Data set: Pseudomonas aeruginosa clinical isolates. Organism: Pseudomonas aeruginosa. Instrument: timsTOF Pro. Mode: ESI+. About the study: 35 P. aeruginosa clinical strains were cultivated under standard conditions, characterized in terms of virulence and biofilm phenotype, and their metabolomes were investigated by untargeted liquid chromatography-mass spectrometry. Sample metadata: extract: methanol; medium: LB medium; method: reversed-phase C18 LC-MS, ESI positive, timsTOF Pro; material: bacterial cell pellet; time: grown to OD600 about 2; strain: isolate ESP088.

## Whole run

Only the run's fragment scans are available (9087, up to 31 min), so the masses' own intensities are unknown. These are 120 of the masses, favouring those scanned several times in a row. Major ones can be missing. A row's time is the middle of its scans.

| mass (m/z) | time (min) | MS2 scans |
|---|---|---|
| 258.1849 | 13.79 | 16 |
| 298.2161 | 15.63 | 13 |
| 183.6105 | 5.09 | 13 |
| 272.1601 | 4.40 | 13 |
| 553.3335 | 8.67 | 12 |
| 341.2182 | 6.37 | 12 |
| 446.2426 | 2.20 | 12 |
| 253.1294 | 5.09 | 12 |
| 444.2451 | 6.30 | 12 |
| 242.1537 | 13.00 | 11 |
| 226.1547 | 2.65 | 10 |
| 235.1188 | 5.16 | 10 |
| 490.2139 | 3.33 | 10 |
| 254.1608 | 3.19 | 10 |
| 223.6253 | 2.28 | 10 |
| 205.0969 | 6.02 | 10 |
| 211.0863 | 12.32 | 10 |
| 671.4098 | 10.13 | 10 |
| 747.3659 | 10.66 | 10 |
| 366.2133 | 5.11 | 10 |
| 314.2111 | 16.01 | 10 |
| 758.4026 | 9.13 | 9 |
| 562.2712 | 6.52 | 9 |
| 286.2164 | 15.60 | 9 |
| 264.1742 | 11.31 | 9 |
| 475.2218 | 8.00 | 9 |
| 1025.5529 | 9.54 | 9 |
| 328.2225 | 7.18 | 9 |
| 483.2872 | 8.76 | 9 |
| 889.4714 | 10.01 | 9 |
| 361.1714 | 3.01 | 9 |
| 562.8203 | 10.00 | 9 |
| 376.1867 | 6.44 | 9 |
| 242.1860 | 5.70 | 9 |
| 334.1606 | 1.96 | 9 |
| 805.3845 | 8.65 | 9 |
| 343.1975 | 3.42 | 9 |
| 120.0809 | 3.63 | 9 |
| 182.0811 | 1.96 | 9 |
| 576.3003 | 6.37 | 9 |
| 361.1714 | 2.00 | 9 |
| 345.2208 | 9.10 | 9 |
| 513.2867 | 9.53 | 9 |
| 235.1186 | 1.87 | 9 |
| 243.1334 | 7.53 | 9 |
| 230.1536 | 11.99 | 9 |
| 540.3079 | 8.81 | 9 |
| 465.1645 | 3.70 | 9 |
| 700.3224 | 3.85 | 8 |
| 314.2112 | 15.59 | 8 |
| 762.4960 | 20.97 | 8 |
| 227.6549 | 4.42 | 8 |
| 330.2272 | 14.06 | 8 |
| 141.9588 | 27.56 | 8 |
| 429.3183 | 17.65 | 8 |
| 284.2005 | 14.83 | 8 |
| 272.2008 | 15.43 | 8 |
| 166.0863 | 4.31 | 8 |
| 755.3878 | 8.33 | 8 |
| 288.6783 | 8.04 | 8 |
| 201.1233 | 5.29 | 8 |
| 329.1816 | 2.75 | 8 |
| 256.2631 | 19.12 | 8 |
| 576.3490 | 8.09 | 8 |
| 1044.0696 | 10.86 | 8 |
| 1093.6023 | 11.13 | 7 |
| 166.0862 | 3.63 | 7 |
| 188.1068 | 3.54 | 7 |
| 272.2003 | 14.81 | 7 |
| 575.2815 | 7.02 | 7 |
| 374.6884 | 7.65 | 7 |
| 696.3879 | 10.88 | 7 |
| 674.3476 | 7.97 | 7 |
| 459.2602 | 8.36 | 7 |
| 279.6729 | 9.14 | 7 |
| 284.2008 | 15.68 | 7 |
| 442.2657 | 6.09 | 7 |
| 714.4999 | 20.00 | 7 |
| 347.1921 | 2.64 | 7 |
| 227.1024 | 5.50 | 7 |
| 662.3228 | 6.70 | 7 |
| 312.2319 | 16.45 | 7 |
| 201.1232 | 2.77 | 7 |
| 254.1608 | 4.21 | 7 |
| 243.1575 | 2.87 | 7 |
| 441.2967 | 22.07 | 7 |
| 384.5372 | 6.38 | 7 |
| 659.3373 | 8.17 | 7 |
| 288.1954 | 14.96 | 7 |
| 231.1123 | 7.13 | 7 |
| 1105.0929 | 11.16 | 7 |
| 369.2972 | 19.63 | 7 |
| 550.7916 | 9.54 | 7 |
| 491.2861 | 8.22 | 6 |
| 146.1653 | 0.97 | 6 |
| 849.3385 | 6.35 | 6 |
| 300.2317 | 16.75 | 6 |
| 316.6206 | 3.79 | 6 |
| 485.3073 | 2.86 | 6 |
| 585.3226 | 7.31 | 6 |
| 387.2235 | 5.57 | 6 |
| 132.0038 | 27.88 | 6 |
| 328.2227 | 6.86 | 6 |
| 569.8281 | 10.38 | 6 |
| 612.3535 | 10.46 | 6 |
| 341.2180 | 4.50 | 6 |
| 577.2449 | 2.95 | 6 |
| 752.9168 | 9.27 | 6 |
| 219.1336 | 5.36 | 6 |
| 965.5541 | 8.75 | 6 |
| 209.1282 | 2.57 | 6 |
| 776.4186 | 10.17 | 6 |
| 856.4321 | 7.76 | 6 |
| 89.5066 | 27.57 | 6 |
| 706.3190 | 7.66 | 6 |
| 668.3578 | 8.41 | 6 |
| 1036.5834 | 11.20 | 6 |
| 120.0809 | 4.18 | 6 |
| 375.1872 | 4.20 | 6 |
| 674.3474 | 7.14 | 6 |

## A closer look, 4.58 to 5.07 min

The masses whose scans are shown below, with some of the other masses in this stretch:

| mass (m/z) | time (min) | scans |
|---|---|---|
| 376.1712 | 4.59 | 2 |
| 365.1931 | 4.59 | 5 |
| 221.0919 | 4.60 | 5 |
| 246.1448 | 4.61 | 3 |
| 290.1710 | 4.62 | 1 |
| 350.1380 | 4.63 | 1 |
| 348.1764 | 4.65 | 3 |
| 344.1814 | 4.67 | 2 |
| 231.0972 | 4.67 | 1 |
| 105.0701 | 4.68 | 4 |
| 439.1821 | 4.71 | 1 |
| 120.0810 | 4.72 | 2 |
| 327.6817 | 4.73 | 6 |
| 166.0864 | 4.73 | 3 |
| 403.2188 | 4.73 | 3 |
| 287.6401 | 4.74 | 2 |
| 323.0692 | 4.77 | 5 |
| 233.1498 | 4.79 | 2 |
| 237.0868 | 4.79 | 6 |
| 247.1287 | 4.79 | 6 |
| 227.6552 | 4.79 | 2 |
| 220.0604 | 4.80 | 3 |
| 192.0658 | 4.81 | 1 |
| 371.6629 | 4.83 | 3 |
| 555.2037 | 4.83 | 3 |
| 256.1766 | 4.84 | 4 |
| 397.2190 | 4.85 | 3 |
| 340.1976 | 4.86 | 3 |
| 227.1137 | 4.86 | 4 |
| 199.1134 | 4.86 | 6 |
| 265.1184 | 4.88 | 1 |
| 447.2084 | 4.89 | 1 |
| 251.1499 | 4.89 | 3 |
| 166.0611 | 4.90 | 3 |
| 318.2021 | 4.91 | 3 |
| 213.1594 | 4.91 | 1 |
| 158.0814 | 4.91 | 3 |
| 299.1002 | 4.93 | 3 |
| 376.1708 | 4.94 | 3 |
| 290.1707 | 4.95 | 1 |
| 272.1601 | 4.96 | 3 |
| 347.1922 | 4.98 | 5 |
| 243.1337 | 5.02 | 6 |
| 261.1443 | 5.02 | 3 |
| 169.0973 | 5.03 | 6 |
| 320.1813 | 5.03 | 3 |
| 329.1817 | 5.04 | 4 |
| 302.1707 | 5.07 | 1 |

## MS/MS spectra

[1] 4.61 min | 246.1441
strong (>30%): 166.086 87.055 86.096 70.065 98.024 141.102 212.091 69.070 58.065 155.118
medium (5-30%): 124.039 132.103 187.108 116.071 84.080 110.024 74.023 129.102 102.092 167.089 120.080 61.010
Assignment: Likely formula C10H19N3O4 ([M+H]+, ion C10H20N3O4+). Likely class: Carboxylic acids and derivatives.
Structure candidates for C10H19N3O4 [M+H]+, most likely first: Asparaginyl-Isoleucine, CCC(C)C(NC(=O)C(N)CC(N)=O)C(=O)O, p=0.08; Asn-Leu, CC(C)CC(NC(=O)C(N)CC(N)=O)C(=O)O, p=0.06; something else, p=0.86
Peak formulas, by exact mass: 58.065 C3H8N+; 69.070 C5H9+; 70.065 C4H8N+; 74.023 C2H4NO2+; 84.080 C5H10N+; 86.096 C5H12N+; 87.055 C3H7N2O+; 98.024 C4H4NO2+; 102.092 C5H12NO+; 110.024 C5H4NO2+; 116.071 C5H10NO2+; 124.039 C6H6NO2+; 129.102 C6H13N2O+; 132.103 C6H14NO2+; 141.102 C7H13N2O+; 155.118 C8H15N2O+ loss of C2H5NO3; 166.086 C9H12NO2+; 187.108 C8H15N2O3+ loss of C2H5NO

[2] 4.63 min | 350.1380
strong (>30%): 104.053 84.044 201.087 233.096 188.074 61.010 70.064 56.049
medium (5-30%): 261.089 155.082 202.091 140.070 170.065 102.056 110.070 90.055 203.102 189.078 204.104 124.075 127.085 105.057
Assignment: Likely formula C13H23N3O6S ([M+H]+, ion C13H24N3O6S+).
Structure candidates for C13H23N3O6S [M+H]+, most likely first: Met-Glu-Ala, CSCCC(N)C(=O)NC(CCC(=O)O)C(=O)NC(C)C(=O)O, p=0.29; Met-Ala-Glu, CSCCC(N)C(=O)NC(C)C(=O)NC(CCC(=O)O)C(=O)O, p=0.05; something else, p=0.66
Peak formulas, by exact mass: 56.049 C3H6N+; 61.010 C2H5S+; 70.064 C4H8N+; 84.044 C4H6NO+; 90.055 C3H8NO2+; 104.053 C4H10NS+; 124.075 C7H10NO+; 140.070 C7H10NO2+; 155.082 C7H11N2O2+; 188.074 C8H14NO2S+; 201.087 C8H13N2O4+; 203.102 C8H15N2O4+; 233.096 C9H17N2O3S+

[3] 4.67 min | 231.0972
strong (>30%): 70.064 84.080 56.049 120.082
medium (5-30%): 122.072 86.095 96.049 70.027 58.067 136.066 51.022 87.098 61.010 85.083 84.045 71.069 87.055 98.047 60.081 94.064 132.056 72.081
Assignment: Best ion formula, uncertain: C9H15N2O5+. This spectrum alone may not be enough to confirm it.

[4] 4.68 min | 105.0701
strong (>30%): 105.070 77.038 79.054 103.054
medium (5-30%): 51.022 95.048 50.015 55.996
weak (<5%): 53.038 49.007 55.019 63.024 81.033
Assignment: The ion is C8H9+.
Peak formulas, by exact mass: 49.007 C4H+ loss of C4H8; 50.015 C4H2+•; 51.022 C4H3+ loss of C4H6; 53.038 C4H5+ loss of C4H4; 63.024 C5H3+ loss of C3H6; 77.038 C6H5+ loss of C2H4; 79.054 C6H7+ loss of C2H2; 105.070 precursor

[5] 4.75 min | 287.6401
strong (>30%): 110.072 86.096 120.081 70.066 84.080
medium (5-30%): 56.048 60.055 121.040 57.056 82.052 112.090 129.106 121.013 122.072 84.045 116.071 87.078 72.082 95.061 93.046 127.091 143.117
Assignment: Low-mass fragments fit 86.096 C5H12N+, 84.080 C5H10N+, 84.045 C4H6NO+, 70.066 C4H8N+.

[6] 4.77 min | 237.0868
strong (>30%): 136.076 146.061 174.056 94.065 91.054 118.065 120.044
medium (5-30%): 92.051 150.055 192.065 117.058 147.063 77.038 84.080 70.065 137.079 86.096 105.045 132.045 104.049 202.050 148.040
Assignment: Tentative: Formylkynurenine (C11H12N2O4, [M+H]+), NC(CC(=O)c1ccccc1NC=O)C(=O)O, or a close isomer. (Organooxygen compounds).
Peak formulas, by exact mass: 70.065 C4H8N+; 91.054 C7H7+; 94.065 C6H8N+; 104.049 C7H6N+; 118.065 C8H8N+; 120.044 C7H6NO+; 132.045 C8H6NO+; 136.076 C8H10NO+; 146.061 C9H8NO+ loss of C2H5NO3; 148.040 C8H6NO2+ loss of C3H7NO2; 150.055 C8H8NO2+ loss of C3H5NO2; 174.056 C10H8NO2+ loss of CH5NO2; 192.065 C10H10NO3+ loss of CH3NO; 202.050 C11H8NO3+ loss of H2O + NH3

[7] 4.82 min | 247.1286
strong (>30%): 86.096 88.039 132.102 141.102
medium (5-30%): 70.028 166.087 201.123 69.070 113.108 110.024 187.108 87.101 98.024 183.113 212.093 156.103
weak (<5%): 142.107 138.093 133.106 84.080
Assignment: Formula C10H18N2O5, ion [M+H]+. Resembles aspartylleucine (C(C)(C)CC(NC(=O)C(N)CC(=O)O)C(=O)O) but not peak for peak; possibly an isomer. (Organic acids and derivatives / Carboxylic acids and derivatives).
Peak formulas, by exact mass: 69.070 C5H9+; 70.028 C3H4NO+; 84.080 C5H10N+; 86.096 C5H12N+; 88.039 C3H6NO2+; 98.024 C4H4NO2+; 110.024 C5H4NO2+; 113.108 C6H13N2+; 132.102 C6H14NO2+; 141.102 C7H13N2O+; 166.087 C9H12NO2+; 183.113 C9H15N2O2+ loss of CH2O2 + H2O; 187.108 C8H15N2O3+ loss of C2H4O2; 201.123 C9H17N2O3+ loss of CH2O2

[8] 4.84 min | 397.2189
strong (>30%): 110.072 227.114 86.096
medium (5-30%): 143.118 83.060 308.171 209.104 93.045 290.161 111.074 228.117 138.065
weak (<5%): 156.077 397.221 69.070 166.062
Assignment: Likely formula C17H28N6O5 ([M+H]+, ion C17H29N6O5+). Likely class: Polypeptides.
Structure candidates for C17H28N6O5 [M+H]+, most likely first: CC(C)CC(NC(=O)CN)C(=O)NC(Cc1cnc[nH]1)C(=O)NC(C)C(=O)O (in silico), p=0.12; CCC(C)C(NC(=O)CN)C(=O)NC(Cc1cnc[nH]1)C(=O)NC(C)C(=O)O (in silico), p=0.10; something else, p=0.78
Peak formulas, by exact mass: 83.060 C4H7N2+; 86.096 C5H12N+; 93.045 C5H5N2+; 110.072 C5H8N3+; 143.118 C7H15N2O+; 209.104 C9H13N4O2+; 227.114 C9H15N4O3+; 290.161 C14H20N5O2+; 308.171 C14H22N5O3+ loss of C3H7NO2; 397.221 precursor

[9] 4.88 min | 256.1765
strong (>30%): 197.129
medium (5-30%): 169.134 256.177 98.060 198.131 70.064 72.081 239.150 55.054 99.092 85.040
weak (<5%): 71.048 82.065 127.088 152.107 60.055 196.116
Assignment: Likely formula C11H21N5O2 ([M+H]+, ion C11H22N5O2+). Likely class: Carboxylic acids and derivatives.
Structure candidates for C11H21N5O2 [M+H]+, most likely first: CC(C)C1NC(=O)C(CCCNC(=N)N)NC1=O (in silico), p=0.20; something else, p=0.80
Peak formulas, by exact mass: 55.054 C4H7+; 70.064 C4H8N+; 72.081 C4H10N+; 85.040 C3H5N2O+; 98.060 C5H8NO+; 99.092 C5H11N2+; 169.134 C9H17N2O+ loss of C2H5N3O; 197.129 C10H17N2O2+ loss of CH5N3; 239.150 C11H19N4O2+ loss of NH3; 256.177 precursor

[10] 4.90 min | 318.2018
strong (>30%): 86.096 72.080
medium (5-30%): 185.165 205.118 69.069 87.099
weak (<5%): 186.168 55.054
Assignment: Likely formula C14H27N3O5 ([M+H]+, ion C14H28N3O5+). Likely class: Polypeptides.
Structure candidates for C14H27N3O5 [M+H]+, most likely first: Val-Ile-Ser, CCC(C)C(NC(=O)C(N)C(C)C)C(=O)NC(CO)C(=O)O, p=0.13; Val-Leu-Ser, CC(C)CC(NC(=O)C(N)C(C)C)C(=O)NC(CO)C(=O)O, p=0.06; Ile-Val-Ser, CCC(C)C(N)C(=O)NC(C(=O)NC(CO)C(=O)O)C(C)C, p=0.06; Leu-Val-Ser, CC(C)CC(N)C(=O)NC(C(=O)NC(CO)C(=O)O)C(C)C, p=0.03; something else, p=0.72
Peak formulas, by exact mass: 69.069 C5H9+; 72.080 C4H10N+; 86.096 C5H12N+; 185.165 C10H21N2O+; 205.118 C8H17N2O4+

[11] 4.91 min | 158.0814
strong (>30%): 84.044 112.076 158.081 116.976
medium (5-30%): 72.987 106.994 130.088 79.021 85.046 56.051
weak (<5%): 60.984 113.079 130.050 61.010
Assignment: Likely formula C7H11NO3 ([M+H]+, ion C7H12NO3+).
Structure candidates, most likely first: 1-ethyl-5-oxopyrrolidine-2-carboxylic acid, CCN1C(=O)CCC1C(=O)O as [M+H]+, p=0.08; 2-(ethylamino)pentanedioic acid, CCNC(CCC(=O)O)C(=O)O as [M+H-H2O]+, p=0.03; something else, p=0.89
Peak formulas, by exact mass: 84.044 C4H6NO+ loss of C3H6O2; 112.076 C6H10NO+ loss of CH2O2; 158.081 precursor

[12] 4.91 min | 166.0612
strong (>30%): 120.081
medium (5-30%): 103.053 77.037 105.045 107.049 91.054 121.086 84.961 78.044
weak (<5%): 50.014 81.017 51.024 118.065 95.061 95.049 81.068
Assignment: Low-mass fragments fit 105.045 C6H5N2+, 91.054 C7H7+.

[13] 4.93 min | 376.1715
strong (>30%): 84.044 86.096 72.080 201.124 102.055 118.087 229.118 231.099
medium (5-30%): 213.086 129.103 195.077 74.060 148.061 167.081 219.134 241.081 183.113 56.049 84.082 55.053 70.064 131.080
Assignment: Tentatively Glu-Glu-Val, CC(C)C(NC(=O)C(CCC(=O)O)NC(=O)C(N)CCC(=O)O)C(=O)O or a related isomer (C15H25N3O8, [M+H]+).
Structure candidates for C15H25N3O8 [M+H]+, most likely first: Glu-Glu-Val, CC(C)C(NC(=O)C(CCC(=O)O)NC(=O)C(N)CCC(=O)O)C(=O)O, p=0.36; something else, p=0.64
Peak formulas, by exact mass: 56.049 C3H6N+; 72.080 C4H10N+; 74.060 C3H8NO+; 84.044 C4H6NO+; 84.082 C5H10N+; 86.096 C5H12N+; 102.055 C4H8NO2+; 118.087 C5H12NO2+; 129.103 C6H13N2O+; 148.061 C5H10NO4+; 167.081 C8H11N2O2+; 183.113 C9H15N2O2+; 195.077 C9H11N2O3+; 201.124 C9H17N2O3+; 213.086 C9H13N2O4+; 219.134 C9H19N2O4+; 229.118 C10H17N2O4+

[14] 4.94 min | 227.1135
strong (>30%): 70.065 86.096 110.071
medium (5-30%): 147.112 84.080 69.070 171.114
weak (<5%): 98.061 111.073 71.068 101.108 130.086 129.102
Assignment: Likely formula C9H14N4O3 ([M+H]+, ion C9H15N4O3+).
Peak formulas, by exact mass: 69.070 C5H9+; 70.065 C4H8N+; 84.080 C5H10N+; 86.096 C5H12N+; 98.061 C5H8NO+; 110.071 C5H8N3+; 171.114 C8H15N2O2+ loss of CN2O

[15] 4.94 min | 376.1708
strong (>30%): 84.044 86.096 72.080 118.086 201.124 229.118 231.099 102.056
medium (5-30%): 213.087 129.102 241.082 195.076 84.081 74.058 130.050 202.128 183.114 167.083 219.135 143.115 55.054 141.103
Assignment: Tentatively Glu-Glu-Val, CC(C)C(NC(=O)C(CCC(=O)O)NC(=O)C(N)CCC(=O)O)C(=O)O or a related isomer (C15H25N3O8, [M+H]+). Likely class: Polypeptides.
Peak formulas, by exact mass: 55.054 C4H7+; 72.080 C4H10N+; 84.044 C4H6NO+; 84.081 C5H10N+; 86.096 C5H12N+; 102.056 C4H8NO2+; 118.086 C5H12NO2+; 129.102 C6H13N2O+; 130.050 C5H8NO3+; 141.103 C7H13N2O+; 167.083 C8H11N2O2+; 183.114 C9H15N2O2+; 195.076 C9H11N2O3+; 201.124 C9H17N2O3+; 213.087 C9H13N2O4+; 219.135 C9H19N2O4+; 229.118 C10H17N2O4+; 241.082 C10H13N2O5+

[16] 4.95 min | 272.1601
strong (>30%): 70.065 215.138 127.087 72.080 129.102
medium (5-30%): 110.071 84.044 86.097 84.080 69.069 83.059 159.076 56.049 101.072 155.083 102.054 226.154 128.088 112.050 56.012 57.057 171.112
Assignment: Likely formula C12H21N3O4 ([M+H]+, ion C12H22N3O4+). Likely class: Carboxylic acids and derivatives.
Structure candidates for C12H21N3O4 [M+H]+, most likely first: Pro-Gly-Val, CC(C)C(NC(=O)CNC(=O)C1CCCN1)C(=O)O, p=0.08; CCC(NC(=O)C(C)NC(=O)C1CCCN1)C(=O)O (in silico), p=0.04; something else, p=0.88
Peak formulas, by exact mass: 56.012 C2H2NO+; 56.049 C3H6N+; 70.065 C4H8N+; 72.080 C4H10N+; 84.044 C4H6NO+; 84.080 C5H10N+; 86.097 C5H12N+; 101.072 C4H9N2O+; 102.054 C4H8NO2+; 110.071 C5H8N3+; 112.050 C4H6N3O+; 127.087 C6H11N2O+; 129.102 C6H13N2O+; 159.076 C6H11N2O3+; 171.112 C8H15N2O2+; 226.154 C11H20N3O2+ loss of CH2O2

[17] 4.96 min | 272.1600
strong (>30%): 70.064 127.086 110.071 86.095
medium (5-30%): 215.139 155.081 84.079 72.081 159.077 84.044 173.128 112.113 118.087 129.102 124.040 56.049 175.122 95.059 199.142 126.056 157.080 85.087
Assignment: Likely formula C12H21N3O4 ([M+H]+, ion C12H22N3O4+).
Peak formulas, by exact mass: 56.049 C3H6N+; 70.064 C4H8N+; 72.081 C4H10N+; 84.044 C4H6NO+; 95.059 C5H7N2+; 110.071 C5H8N3+; 112.113 C7H14N+; 118.087 C5H12NO2+; 124.040 C6H6NO2+; 127.086 C6H11N2O+; 129.102 C6H13N2O+; 155.081 C7H11N2O2+; 159.077 C6H11N2O3+; 173.128 C8H17N2O2+ loss of C4H5NO2; 175.122 C11H15N2+; 215.139 C10H19N2O3+ loss of C2H3NO

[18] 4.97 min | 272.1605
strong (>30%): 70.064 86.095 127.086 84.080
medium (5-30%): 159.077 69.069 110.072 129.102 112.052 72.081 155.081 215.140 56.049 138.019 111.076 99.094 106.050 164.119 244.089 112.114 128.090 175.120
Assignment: Likely formula C12H21N3O4 ([M+H]+, ion C12H22N3O4+). A better scan would help confirm this.
Peak formulas, by exact mass: 56.049 C3H6N+; 69.069 C5H9+; 70.064 C4H8N+; 72.081 C4H10N+; 106.050 C3H8NO3+; 110.072 C5H8N3+; 127.086 C6H11N2O+; 129.102 C6H13N2O+; 138.019 C6H4NO3+; 155.081 C7H11N2O2+; 159.077 C6H11N2O3+; 164.119 C9H14N3+; 215.140 C10H19N2O3+ loss of C2H3NO

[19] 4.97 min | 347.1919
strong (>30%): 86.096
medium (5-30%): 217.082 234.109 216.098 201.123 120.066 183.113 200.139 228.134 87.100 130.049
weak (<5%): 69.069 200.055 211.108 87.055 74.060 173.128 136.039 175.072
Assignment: Tentatively Ile-Asn-Thr, CCC(C)C(N)C(=O)NC(CC(N)=O)C(=O)NC(C(=O)O)C(C)O or a related isomer (C14H26N4O6, [M+H]+). Likely class: Polypeptides.
Structure candidates for C14H26N4O6 [M+H]+, most likely first: Ile-Asn-Thr, CCC(C)C(N)C(=O)NC(CC(N)=O)C(=O)NC(C(=O)O)C(C)O, p=0.42; Leu-Asn-Thr, CC(C)CC(N)C(=O)NC(CC(N)=O)C(=O)NC(C(=O)O)C(C)O, p=0.07; something else, p=0.51
Peak formulas, by exact mass: 69.069 C5H9+; 74.060 C3H8NO+; 86.096 C5H12N+; 87.055 C3H7N2O+; 120.066 C4H10NO3+; 130.049 C5H8NO3+; 173.128 C8H17N2O2+; 183.113 C9H15N2O2+; 200.055 C8H10NO5+; 200.139 C9H18N3O2+; 201.123 C9H17N2O3+; 211.108 C10H15N2O3+; 216.098 C8H14N3O4+; 217.082 C8H13N2O5+; 228.134 C10H18N3O3+; 234.109 C8H16N3O5+

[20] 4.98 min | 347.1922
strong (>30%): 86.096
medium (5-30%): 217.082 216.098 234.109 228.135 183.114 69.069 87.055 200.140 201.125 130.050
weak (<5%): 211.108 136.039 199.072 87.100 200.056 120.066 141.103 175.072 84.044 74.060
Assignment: Tentatively Ile-Asn-Thr, CCC(C)C(N)C(=O)NC(CC(N)=O)C(=O)NC(C(=O)O)C(C)O or a related isomer (C14H26N4O6, [M+H]+). Likely class: Polypeptides.
Structure candidates for C14H26N4O6 [M+H]+, most likely first: Ile-Asn-Thr, CCC(C)C(N)C(=O)NC(CC(N)=O)C(=O)NC(C(=O)O)C(C)O, p=0.42; Leu-Asn-Thr, CC(C)CC(N)C(=O)NC(CC(N)=O)C(=O)NC(C(=O)O)C(C)O, p=0.07; something else, p=0.51
Peak formulas, by exact mass: 69.069 C5H9+; 86.096 C5H12N+; 87.055 C3H7N2O+; 120.066 C4H10NO3+; 130.050 C5H8NO3+; 136.039 C7H6NO2+; 183.114 C9H15N2O2+; 199.072 C8H11N2O4+; 200.056 C8H10NO5+; 200.140 C9H18N3O2+; 211.108 C10H15N2O3+; 216.098 C8H14N3O4+; 217.082 C8H13N2O5+; 228.135 C10H18N3O3+; 234.109 C8H16N3O5+

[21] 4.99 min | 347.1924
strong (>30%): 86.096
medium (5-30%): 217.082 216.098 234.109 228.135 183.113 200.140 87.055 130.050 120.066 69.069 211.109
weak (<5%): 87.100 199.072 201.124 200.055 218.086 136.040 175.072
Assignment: Tentatively Ile-Asn-Thr, CCC(C)C(N)C(=O)NC(CC(N)=O)C(=O)NC(C(=O)O)C(C)O or a related isomer (C14H26N4O6, [M+H]+). Likely class: Polypeptides.
Structure candidates for C14H26N4O6 [M+H]+, most likely first: Ile-Asn-Thr, CCC(C)C(N)C(=O)NC(CC(N)=O)C(=O)NC(C(=O)O)C(C)O, p=0.42; Leu-Asn-Thr, CC(C)CC(N)C(=O)NC(CC(N)=O)C(=O)NC(C(=O)O)C(C)O, p=0.07; something else, p=0.51
Peak formulas, by exact mass: 69.069 C5H9+; 86.096 C5H12N+; 87.055 C3H7N2O+; 120.066 C4H10NO3+; 130.050 C5H8NO3+; 183.113 C9H15N2O2+; 199.072 C8H11N2O4+; 200.140 C9H18N3O2+; 211.109 C10H15N2O3+; 216.098 C8H14N3O4+; 217.082 C8H13N2O5+; 228.135 C10H18N3O3+; 234.109 C8H16N3O5+

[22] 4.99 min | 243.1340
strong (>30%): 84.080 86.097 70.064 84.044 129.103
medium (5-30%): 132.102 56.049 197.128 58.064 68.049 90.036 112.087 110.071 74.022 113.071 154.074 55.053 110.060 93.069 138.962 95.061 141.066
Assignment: Likely formula C11H18N2O4 ([M+H]+, ion C11H19N2O4+). Likely class: Carboxylic acids and derivatives.
Structure candidates for C11H18N2O4 [M+H]+, most likely first: Pyroglutamylleucine, CC(C)CC(NC(=O)C1CCC(=O)N1)C(=O)O, p=0.16; CC1OC(=O)C(C(C)C)N(C)C(=O)CNC1=O (in silico), p=0.05; 2-[(5-oxopyrrolidine-2-carbonyl)amino]hexanoic acid, CCCCC(NC(=O)C1CCC(=O)N1)C(=O)O, p=0.03; something else, p=0.76
Peak formulas, by exact mass: 55.053 C4H7+; 56.049 C3H6N+; 58.064 C3H8N+; 68.049 C4H6N+; 70.064 C4H8N+; 84.044 C4H6NO+; 84.080 C5H10N+; 86.097 C5H12N+; 95.061 C5H7N2+; 110.060 C6H8NO+; 113.071 C5H9N2O+; 129.103 C6H13N2O+; 132.102 C6H14NO2+; 141.066 C6H9N2O2+; 197.128 C10H17N2O2+ loss of CH2O2

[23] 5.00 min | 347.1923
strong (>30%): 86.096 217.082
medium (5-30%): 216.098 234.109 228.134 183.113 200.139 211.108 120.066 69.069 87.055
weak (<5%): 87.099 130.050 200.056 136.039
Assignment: Tentatively Ile-Asn-Thr, CCC(C)C(N)C(=O)NC(CC(N)=O)C(=O)NC(C(=O)O)C(C)O or a related isomer (C14H26N4O6, [M+H]+). Likely class: Polypeptides.
Structure candidates for C14H26N4O6 [M+H]+, most likely first: Ile-Asn-Thr, CCC(C)C(N)C(=O)NC(CC(N)=O)C(=O)NC(C(=O)O)C(C)O, p=0.42; Leu-Asn-Thr, CC(C)CC(N)C(=O)NC(CC(N)=O)C(=O)NC(C(=O)O)C(C)O, p=0.07; something else, p=0.51
Peak formulas, by exact mass: 69.069 C5H9+; 86.096 C5H12N+; 87.055 C3H7N2O+; 120.066 C4H10NO3+; 130.050 C5H8NO3+; 183.113 C9H15N2O2+; 200.056 C8H10NO5+; 200.139 C9H18N3O2+; 211.108 C10H15N2O3+; 216.098 C8H14N3O4+; 217.082 C8H13N2O5+; 228.134 C10H18N3O3+; 234.109 C8H16N3O5+

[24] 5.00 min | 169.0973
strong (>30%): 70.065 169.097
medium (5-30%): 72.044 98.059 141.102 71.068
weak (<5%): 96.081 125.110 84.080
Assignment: [M+H]+ of C8H12N2O2; best candidate, uncertain: Cyclo(-Ala-Pro), CC1N=C(O)C2CCCN2C1=O. A better scan would help confirm this.
Structure candidates for C8H12N2O2 [M+H]+, most likely first: Cyclo(-Ala-Pro), CC1N=C(O)C2CCCN2C1=O, p=0.65; something else, p=0.35
Peak formulas, by exact mass: 70.065 C4H8N+ loss of C4H5NO2; 72.044 C3H6NO+ loss of C5H7NO; 96.081 C6H10N+ loss of C2H3NO2; 98.059 C5H8NO+ loss of C3H5NO; 141.102 C7H13N2O+ loss of CO; 169.097 precursor

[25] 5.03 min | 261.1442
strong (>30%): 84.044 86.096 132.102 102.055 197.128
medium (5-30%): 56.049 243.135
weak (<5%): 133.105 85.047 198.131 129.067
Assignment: Tentatively Glu-Leu, CC(C)CC(NC(=O)C(N)CCC(=O)O)C(=O)O or a related isomer (C11H20N2O5, [M+H]+). Likely class: Carboxylic acids and derivatives.
Structure candidates for C11H20N2O5 [M+H]+, most likely first: Glu-Leu, CC(C)CC(NC(=O)C(N)CCC(=O)O)C(=O)O, p=0.49; glutamylisoleucine, CCC(C)C(NC(=O)C(N)CCC(=O)O)C(=O)O, p=0.04; something else, p=0.47
Peak formulas, by exact mass: 56.049 C3H6N+; 84.044 C4H6NO+; 86.096 C5H12N+; 102.055 C4H8NO2+; 132.102 C6H14NO2+; 197.128 C10H17N2O2+ loss of CH2O2 + H2O; 243.135 C11H19N2O4+ loss of H2O

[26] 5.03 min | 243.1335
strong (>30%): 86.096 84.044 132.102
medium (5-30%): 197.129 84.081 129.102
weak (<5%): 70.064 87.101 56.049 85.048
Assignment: Comes out with scan 25, and the two masses fit one molecule, C11H20N2O5, as [M+H]+ there and [M+H-H2O]+ here. The ion is then C11H19N2O4+.
Peak formulas, by exact mass: 56.049 C3H6N+; 70.064 C4H8N+; 84.044 C4H6NO+; 84.081 C5H10N+; 86.096 C5H12N+; 132.102 C6H14NO2+; 197.129 C10H17N2O2+ loss of CH2O2

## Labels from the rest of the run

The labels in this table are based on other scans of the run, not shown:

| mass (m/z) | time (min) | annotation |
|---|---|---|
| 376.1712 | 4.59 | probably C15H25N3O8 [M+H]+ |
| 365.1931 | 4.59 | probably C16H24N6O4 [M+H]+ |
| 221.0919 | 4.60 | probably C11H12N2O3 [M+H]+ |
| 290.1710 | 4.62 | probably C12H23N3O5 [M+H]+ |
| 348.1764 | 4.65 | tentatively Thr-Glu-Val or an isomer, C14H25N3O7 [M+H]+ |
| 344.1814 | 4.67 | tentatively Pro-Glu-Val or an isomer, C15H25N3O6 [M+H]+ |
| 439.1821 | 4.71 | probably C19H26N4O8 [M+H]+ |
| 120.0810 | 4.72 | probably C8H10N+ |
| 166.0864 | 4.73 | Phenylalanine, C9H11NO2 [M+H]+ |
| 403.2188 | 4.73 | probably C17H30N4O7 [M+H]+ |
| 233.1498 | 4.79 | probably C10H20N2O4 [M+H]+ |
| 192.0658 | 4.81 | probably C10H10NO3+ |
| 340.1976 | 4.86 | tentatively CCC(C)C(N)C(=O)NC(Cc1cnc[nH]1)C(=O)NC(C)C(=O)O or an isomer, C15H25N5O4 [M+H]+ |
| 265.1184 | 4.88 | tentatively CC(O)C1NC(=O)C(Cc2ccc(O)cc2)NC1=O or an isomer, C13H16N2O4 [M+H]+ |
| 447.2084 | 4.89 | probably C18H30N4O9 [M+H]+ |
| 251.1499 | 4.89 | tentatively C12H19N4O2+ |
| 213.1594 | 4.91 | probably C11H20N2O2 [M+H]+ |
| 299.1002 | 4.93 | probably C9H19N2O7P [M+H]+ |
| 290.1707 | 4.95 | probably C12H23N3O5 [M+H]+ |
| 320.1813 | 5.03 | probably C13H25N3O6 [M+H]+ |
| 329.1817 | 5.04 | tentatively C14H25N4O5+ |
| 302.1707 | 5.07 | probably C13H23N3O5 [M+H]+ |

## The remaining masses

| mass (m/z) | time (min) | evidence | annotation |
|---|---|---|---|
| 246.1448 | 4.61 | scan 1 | probably C10H19N3O4 [M+H]+ |
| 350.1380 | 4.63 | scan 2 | probably C13H23N3O6S [M+H]+ |
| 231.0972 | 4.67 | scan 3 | tentatively C9H15N2O5+ |
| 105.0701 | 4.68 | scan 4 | C8H9+ |
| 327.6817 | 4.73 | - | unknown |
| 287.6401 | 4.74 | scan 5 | unknown |
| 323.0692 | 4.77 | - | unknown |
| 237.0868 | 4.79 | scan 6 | tentatively Formylkynurenine or an isomer, C11H12N2O4 [M+H]+ |
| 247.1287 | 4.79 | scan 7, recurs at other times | tentatively aspartylleucine or an isomer, C10H18N2O5 [M+H]+ (perhaps background, or a peak's tail) |
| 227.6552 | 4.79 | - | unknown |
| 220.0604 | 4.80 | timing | probably [M+H-NH3]+ of the molecule that gives 237.0868 (tentatively Formylkynurenine or an isomer) |
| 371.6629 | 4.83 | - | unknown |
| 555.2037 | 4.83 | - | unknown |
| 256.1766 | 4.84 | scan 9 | probably C11H21N5O2 [M+H]+ |
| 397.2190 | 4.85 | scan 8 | probably C17H28N6O5 [M+H]+ |
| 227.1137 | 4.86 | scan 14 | probably C9H14N4O3 [M+H]+ |
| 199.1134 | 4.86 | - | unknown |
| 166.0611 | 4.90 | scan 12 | unknown |
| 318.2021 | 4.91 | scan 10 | probably C14H27N3O5 [M+H]+ |
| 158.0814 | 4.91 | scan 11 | probably C7H11NO3 [M+H]+ |
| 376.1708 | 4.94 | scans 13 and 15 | tentatively Glu-Glu-Val or an isomer, C15H25N3O8 [M+H]+ |
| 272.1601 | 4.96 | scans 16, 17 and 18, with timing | probably [M+H-H2O]+ of the molecule that gives 290.1707 (C12H23N3O5) |
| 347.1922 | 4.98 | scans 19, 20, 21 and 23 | tentatively Ile-Asn-Thr or an isomer, C14H26N4O6 [M+H]+ |
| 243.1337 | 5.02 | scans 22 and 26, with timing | probably [M+H-H2O]+ of the molecule that gives 261.1443 (tentatively Glu-Leu or an isomer) |
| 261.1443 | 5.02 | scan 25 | tentatively Glu-Leu or an isomer, C11H20N2O5 [M+H]+ |
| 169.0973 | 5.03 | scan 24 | tentatively Cyclo(-Ala-Pro), C8H12N2O2 [M+H]+ |

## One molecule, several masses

- At 4.79 min, 2 masses probably come from one molecule, tentatively Formylkynurenine or an isomer (C11H12N2O4): 237.0868 [M+H]+ and 220.0604 [M+H-NH3]+.
- At 4.95 min, 2 masses probably come from one molecule, C12H23N3O5: 290.1707 [M+H]+ and 272.1601 [M+H-H2O]+.
- At 5.02 min, 2 masses probably come from one molecule, tentatively Glu-Leu or an isomer (C11H20N2O5): 261.1443 [M+H]+ and 243.1337 [M+H-H2O]+.